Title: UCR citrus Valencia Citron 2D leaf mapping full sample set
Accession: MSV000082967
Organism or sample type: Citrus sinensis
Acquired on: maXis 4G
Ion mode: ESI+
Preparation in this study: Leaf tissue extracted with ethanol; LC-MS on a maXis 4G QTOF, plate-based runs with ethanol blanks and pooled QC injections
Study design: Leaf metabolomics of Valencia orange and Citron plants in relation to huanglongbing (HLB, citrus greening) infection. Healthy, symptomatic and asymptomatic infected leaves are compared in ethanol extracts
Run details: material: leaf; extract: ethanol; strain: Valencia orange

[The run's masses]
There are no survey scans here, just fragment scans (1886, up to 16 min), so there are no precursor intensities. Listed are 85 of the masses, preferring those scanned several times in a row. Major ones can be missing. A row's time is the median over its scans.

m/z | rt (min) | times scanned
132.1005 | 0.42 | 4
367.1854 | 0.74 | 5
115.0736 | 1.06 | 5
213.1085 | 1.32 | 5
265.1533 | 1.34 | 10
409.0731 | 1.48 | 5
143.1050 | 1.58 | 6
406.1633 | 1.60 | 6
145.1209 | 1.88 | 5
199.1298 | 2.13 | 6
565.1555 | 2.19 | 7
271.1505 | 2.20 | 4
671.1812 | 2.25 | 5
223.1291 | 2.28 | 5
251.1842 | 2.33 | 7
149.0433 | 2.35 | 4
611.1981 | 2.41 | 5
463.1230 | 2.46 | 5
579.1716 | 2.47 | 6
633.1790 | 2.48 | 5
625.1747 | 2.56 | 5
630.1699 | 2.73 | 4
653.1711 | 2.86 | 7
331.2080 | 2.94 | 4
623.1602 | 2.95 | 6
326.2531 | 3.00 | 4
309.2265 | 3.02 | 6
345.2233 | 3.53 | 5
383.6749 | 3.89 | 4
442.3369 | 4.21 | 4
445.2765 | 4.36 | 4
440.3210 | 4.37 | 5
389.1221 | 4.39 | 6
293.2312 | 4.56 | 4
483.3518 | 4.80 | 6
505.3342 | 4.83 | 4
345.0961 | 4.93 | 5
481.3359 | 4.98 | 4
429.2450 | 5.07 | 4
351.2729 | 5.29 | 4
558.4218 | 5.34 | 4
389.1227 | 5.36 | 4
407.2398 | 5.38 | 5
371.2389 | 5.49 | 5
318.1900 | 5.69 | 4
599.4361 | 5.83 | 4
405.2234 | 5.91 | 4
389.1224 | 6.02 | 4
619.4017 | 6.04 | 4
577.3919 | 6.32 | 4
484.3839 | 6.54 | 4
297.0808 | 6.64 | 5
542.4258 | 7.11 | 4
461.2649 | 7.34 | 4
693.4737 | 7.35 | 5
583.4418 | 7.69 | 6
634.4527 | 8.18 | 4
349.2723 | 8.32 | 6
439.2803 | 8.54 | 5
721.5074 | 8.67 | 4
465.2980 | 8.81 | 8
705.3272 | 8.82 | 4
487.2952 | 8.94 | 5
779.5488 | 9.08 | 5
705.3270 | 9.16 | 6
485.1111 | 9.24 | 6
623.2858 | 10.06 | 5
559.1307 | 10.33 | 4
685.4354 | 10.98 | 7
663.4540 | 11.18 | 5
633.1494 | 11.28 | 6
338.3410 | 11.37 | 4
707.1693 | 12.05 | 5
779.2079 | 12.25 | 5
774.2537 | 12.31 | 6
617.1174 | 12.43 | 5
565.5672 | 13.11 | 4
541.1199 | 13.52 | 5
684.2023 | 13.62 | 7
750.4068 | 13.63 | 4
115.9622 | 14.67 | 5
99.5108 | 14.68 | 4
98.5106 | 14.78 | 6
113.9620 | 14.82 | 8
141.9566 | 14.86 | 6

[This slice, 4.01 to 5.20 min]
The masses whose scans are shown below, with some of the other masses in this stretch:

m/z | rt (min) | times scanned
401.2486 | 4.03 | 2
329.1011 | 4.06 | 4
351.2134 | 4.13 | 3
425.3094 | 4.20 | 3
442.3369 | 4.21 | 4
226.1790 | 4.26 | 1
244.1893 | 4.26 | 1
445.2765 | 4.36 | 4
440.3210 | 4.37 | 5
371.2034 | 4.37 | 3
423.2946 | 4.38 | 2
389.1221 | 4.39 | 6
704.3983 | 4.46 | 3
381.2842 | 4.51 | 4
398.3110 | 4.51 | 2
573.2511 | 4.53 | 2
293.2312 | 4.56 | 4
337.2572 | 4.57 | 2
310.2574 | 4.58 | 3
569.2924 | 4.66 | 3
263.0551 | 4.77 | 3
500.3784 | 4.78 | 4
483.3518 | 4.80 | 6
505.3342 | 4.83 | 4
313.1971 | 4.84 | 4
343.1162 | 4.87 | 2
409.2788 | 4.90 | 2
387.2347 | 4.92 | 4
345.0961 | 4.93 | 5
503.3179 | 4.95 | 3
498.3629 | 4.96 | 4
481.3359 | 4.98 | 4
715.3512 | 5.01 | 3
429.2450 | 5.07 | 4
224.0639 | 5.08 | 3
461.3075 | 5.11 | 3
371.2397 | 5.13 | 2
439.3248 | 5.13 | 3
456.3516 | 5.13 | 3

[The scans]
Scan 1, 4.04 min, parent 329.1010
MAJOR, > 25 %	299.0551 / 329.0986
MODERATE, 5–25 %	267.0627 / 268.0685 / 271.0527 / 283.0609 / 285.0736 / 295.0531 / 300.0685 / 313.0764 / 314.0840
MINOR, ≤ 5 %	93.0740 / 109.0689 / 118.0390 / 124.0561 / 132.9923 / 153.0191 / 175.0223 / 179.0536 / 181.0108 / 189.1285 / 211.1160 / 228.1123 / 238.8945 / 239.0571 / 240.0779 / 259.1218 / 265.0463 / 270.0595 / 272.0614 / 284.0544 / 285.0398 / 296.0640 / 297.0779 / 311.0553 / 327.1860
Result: Likely formula C18H16O6 ([M+H]+, ion C18H17O6+). Likely class: Flavonoids.
Structure candidates for C18H16O6 [M+H]+, most likely first: 4'-Hydroxy-5,6,7-trimethoxyflavone, COc1cc2oc(-c3ccc(O)cc3)cc(=O)c2c(OC)c1OC: 33%; 6-hydroxy-2-(2,3,4-trimethoxyphenyl)chromen-4-one, COc1ccc(-c2cc(=O)c3cc(O)ccc3o2)c(OC)c1OC: 7%; 2-(4-hydroxyphenyl)-6,7,8-trimethoxychromen-4-one, COc1cc2c(=O)cc(-c3ccc(O)cc3)oc2c(OC)c1OC: 5%; 6-hydroxy-2-(3,4,5-trimethoxyphenyl)chromen-4-one, COc1cc(-c2cc(=O)c3cc(O)ccc3o2)cc(OC)c1OC: 5%; 7-hydroxy-2-(2,3,4-trimethoxyphenyl)chromen-4-one, COc1ccc(-c2cc(=O)c3ccc(O)cc3o2)c(OC)c1OC: 5%; not listed: 45%

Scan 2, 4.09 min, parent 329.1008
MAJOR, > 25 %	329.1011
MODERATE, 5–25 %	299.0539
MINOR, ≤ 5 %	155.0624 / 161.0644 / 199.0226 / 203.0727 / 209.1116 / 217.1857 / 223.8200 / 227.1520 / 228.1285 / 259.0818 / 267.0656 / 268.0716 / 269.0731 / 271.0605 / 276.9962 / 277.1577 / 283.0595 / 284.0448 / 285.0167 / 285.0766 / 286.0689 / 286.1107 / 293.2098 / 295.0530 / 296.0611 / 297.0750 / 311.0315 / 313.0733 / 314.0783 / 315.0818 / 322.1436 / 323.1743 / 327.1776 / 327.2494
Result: Fragment formulas: 299.0539 C16H11O6+, 297.0750 C17H13O5+, 285.0766 C16H13O5+, 283.0595 C16H11O5+, 271.0605 C15H11O5+, 267.0656 C16H11O4+. Likely formula C18H16O6 ([M+H]+, ion C18H17O6+).
Structure candidates for C18H16O6 [M+H]+, most likely first: 4'-Hydroxy-5,6,7-trimethoxyflavone, COc1cc2oc(-c3ccc(O)cc3)cc(=O)c2c(OC)c1OC: 10%; 5-hydroxy-2-(2,3,4-trimethoxyphenyl)chromen-4-one, COc1ccc(-c2cc(=O)c3c(O)cccc3o2)c(OC)c1OC: 5%; 6-hydroxy-2-(2,3,4-trimethoxyphenyl)chromen-4-one, COc1ccc(-c2cc(=O)c3cc(O)ccc3o2)c(OC)c1OC: 4%; 2-(2-hydroxyphenyl)-5,6,7-trimethoxychromen-4-one, COc1cc2oc(-c3ccccc3O)cc(=O)c2c(OC)c1OC: 3%; not listed: 78%

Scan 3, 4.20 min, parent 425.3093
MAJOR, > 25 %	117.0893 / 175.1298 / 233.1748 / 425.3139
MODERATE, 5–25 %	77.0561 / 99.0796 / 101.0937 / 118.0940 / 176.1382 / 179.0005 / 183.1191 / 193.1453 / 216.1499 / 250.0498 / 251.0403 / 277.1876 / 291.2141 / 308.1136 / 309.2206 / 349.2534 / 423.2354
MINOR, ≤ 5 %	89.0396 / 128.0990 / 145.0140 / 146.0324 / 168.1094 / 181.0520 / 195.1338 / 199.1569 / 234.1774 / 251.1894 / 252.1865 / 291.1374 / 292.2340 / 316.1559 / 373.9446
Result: Fragment formulas: 233.1748 C12H25O4+, 117.0893 C6H13O2+. Likely PPG (7), CC(O)COC(C)COC(C)COC(C)COC(C)COC(C)COC(C)CO (C21H44O8, [M+H]+).
Structure candidates for C21H44O8 [M+H]+, most likely first: PPG (7), CC(O)COC(C)COC(C)COC(C)COC(C)COC(C)COC(C)CO: 83%; CC(O)COCC(C)OCC(C)OCC(C)OCC(C)OCC(C)OCC(C)O: 5%; not listed: 12%

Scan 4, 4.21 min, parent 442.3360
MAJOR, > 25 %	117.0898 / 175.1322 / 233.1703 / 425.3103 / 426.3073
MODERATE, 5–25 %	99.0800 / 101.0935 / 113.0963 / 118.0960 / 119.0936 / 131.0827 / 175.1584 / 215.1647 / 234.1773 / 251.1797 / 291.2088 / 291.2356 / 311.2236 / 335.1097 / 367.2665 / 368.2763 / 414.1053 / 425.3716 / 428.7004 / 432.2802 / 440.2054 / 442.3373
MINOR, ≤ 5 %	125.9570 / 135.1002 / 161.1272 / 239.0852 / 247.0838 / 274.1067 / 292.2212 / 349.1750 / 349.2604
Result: Elutes with scan 3, and together they fit one molecule, C21H44O8, as [M+H]+ there and [M+NH4]+ here. The ion is then C21H48NO8+.

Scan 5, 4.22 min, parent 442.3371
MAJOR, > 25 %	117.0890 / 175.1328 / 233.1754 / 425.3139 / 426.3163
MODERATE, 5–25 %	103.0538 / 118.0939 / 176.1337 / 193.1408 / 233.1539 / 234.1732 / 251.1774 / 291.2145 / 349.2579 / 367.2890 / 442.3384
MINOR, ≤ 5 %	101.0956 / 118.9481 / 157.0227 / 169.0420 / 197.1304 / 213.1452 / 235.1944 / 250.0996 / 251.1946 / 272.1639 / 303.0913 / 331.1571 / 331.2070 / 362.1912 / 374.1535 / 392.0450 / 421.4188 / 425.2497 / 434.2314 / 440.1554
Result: Elutes with scan 3, and the two masses fit one molecule, C21H44O8, as [M+H]+ there and [M+NH4]+ here. The ion is then C21H48NO8+.

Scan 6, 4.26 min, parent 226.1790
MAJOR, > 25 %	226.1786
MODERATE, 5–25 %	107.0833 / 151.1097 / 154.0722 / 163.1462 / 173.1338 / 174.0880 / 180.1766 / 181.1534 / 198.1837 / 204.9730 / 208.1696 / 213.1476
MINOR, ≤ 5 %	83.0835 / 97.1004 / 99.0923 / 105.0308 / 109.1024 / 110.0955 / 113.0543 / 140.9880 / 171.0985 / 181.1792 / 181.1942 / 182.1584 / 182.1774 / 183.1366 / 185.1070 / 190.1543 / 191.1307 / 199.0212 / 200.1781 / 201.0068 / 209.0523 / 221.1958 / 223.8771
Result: Peaks explained: 208.1696 C13H22NO+, 198.1837 C12H24NO+, 183.1366 C11H19O2+. Best ion formula, uncertain: C13H24NO2+.

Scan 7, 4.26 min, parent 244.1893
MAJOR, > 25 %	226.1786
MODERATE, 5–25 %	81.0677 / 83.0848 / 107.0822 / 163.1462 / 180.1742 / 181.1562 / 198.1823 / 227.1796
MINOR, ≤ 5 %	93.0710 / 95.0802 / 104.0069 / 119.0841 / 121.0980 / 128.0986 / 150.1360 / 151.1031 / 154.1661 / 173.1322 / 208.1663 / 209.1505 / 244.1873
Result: Likely formula C13H25NO3 ([M+H]+, ion C13H26NO3+). A better scan would help confirm this.

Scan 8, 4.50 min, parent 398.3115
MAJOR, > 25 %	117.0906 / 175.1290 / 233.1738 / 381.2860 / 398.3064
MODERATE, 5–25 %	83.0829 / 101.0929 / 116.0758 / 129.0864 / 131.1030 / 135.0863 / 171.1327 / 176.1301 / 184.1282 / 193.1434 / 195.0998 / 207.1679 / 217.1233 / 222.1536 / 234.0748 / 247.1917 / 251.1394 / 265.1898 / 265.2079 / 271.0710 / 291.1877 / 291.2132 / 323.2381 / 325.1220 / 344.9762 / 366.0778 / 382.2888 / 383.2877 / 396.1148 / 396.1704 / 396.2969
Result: Best ion formula, uncertain: C19H44NO7+. Another ion of the same compound would help confirm this.

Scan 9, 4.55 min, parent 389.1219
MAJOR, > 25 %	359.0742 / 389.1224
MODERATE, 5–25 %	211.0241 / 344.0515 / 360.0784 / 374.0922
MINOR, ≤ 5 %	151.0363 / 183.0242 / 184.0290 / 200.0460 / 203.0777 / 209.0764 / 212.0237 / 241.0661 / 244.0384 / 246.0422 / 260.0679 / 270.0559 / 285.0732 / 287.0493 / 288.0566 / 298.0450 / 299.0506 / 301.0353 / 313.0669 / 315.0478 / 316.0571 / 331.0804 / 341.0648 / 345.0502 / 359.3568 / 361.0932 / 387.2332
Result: Fragments: 359.0742 C18H15O8+, 211.0241 C9H7O6+. Likely formula C20H20O8 ([M+H]+, ion C20H21O8+).

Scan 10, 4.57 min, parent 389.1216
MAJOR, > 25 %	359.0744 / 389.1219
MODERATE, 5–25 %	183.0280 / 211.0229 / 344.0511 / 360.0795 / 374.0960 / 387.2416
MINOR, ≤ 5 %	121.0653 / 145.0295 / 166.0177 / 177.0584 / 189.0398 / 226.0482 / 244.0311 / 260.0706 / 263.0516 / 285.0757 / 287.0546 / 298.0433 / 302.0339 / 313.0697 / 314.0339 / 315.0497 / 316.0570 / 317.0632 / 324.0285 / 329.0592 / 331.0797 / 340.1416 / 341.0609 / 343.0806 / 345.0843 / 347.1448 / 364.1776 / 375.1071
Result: Assigned product ions: 359.0744 C18H15O8+, 211.0229 C9H7O6+, 183.0280 C8H7O5+. Likely formula C20H20O8 ([M+H]+, ion C20H21O8+). Likely class: Flavonoids.

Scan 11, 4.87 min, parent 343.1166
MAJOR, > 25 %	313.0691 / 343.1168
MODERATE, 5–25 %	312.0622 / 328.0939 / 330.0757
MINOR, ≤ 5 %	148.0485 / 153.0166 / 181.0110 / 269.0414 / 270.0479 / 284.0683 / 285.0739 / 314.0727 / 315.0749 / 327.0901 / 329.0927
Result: Characteristic ions: 153.0166 flavonoid A-ring RDA ion (1,3A+). C19H18O6, [M+H]+: 6-Demethoxytangeretin or an isomer (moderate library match). COc1ccc(-c2cc(=O)c3c(OC)cc(OC)c(OC)c3o2)cc1

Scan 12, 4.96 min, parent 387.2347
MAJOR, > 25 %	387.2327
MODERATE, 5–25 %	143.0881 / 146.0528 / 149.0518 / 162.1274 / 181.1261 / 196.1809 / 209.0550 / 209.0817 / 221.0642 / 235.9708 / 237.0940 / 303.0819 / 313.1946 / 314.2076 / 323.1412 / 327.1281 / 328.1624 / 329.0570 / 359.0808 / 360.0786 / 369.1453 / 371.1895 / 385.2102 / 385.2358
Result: Losses from the precursor: C3H9N to 328.1624. By mass alone: 162.1274 C11H16N+.

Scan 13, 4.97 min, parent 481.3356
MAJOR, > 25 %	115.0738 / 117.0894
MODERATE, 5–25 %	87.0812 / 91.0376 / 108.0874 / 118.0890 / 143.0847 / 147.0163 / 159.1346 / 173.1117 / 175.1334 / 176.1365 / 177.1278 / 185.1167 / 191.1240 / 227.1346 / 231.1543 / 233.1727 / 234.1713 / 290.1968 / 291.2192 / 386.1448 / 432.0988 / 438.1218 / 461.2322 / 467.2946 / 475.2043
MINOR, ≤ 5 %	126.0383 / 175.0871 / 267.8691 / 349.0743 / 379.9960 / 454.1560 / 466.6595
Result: By mass alone: 91.0376 C3H7O3+, 87.0812 C5H11O+.

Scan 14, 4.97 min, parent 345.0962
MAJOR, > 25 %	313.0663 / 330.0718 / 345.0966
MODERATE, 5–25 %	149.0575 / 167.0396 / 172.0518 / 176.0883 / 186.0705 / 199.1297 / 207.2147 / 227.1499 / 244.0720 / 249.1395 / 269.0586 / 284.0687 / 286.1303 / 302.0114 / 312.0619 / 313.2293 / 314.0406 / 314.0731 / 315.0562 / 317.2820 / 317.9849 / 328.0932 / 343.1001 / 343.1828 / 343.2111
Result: Likely formula C18H16O7 ([M+H]+, ion C18H17O7+).

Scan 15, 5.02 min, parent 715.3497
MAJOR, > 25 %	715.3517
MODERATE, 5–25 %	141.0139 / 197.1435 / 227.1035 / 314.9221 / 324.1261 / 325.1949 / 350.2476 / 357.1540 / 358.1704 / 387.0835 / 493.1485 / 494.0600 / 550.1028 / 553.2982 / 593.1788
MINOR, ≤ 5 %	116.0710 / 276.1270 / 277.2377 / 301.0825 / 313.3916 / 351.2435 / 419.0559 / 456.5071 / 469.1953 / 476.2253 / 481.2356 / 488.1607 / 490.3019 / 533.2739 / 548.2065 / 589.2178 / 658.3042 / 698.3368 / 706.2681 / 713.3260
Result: Losses from the precursor: C6H10O5 to 553.2982. By mass alone: 116.0710 C5H10NO2+.

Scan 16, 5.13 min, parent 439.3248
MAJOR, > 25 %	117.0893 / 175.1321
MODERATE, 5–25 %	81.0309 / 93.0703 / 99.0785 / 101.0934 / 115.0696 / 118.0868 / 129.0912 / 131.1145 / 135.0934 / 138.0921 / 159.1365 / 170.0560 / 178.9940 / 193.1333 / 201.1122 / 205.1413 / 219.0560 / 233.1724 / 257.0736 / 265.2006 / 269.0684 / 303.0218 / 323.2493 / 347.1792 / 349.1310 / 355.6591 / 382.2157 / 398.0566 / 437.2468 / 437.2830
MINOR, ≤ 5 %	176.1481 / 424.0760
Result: By mass alone: 138.0921 C8H12NO+, 118.0868 C5H12NO2+, 93.0703 C7H9+.

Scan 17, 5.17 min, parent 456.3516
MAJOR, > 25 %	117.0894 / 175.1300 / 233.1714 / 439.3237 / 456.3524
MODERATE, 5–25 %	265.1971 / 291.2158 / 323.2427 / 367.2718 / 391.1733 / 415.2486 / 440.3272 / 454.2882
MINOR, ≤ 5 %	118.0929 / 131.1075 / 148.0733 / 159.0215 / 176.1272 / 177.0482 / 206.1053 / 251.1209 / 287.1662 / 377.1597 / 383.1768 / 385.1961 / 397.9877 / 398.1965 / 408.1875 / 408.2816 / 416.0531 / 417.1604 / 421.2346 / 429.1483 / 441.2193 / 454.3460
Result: Losses from the precursor: NH3 to 439.3237. By mass alone: 131.1075 C7H15O2+.

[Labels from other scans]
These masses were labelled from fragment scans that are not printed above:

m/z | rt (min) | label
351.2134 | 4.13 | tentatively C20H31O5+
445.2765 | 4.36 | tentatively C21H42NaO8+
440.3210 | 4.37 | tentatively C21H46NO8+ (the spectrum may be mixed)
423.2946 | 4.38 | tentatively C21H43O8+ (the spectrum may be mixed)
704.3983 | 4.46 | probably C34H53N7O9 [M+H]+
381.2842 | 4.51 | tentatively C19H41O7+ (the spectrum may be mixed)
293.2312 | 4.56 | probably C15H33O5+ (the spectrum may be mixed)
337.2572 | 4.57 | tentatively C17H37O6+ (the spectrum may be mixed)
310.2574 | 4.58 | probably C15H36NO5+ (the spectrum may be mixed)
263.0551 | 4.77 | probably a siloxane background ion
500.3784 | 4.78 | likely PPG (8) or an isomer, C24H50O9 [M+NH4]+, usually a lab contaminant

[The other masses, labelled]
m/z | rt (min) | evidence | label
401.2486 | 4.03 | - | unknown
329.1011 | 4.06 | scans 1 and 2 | probably C18H16O6 [M+H]+
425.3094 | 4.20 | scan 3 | likely PPG (7), C21H44O8 [M+H]+, usually a lab contaminant
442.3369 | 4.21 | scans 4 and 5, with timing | probably [M+NH4]+ of the molecule that gives 425.3094 (likely PPG (7)), usually a lab contaminant
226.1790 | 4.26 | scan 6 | tentatively C13H24NO2+
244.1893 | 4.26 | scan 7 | probably C13H25NO3 [M+H]+
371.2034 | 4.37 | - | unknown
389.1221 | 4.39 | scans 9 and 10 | probably C20H20O8 [M+H]+
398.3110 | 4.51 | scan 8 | tentatively C19H44NO7+
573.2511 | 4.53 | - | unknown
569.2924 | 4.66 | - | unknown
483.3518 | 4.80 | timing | probably [M+H]+ of the molecule that gives 500.3784 (likely PPG (8) or an isomer), usually a lab contaminant
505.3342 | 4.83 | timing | probably [M+Na]+ of the molecule that gives 500.3784 (likely PPG (8) or an isomer), usually a lab contaminant
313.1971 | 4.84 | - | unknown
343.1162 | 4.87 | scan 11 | tentatively 6-Demethoxytangeretin or an isomer, C19H18O6 [M+H]+
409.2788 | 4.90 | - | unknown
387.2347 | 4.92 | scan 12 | unknown
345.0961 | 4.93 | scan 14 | probably C18H16O7 [M+H]+
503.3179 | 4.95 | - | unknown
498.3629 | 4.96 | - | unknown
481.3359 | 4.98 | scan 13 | unknown
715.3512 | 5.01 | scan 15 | unknown
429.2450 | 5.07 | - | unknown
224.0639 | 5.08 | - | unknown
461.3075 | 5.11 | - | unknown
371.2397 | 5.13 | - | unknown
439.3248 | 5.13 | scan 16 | unknown
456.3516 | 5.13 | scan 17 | unknown

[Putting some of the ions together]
- At 4.20 min, 2 masses probably come from one molecule, likely PPG (7) (C21H44O8), usually a lab contaminant: 425.3094 [M+H]+ and 442.3369 [M+NH4]+.
- At 4.78 min, 3 masses probably come from one molecule, likely PPG (8) or an isomer (C24H50O9), usually a lab contaminant: 500.3784 [M+NH4]+, 483.3518 [M+H]+ and 505.3342 [M+Na]+.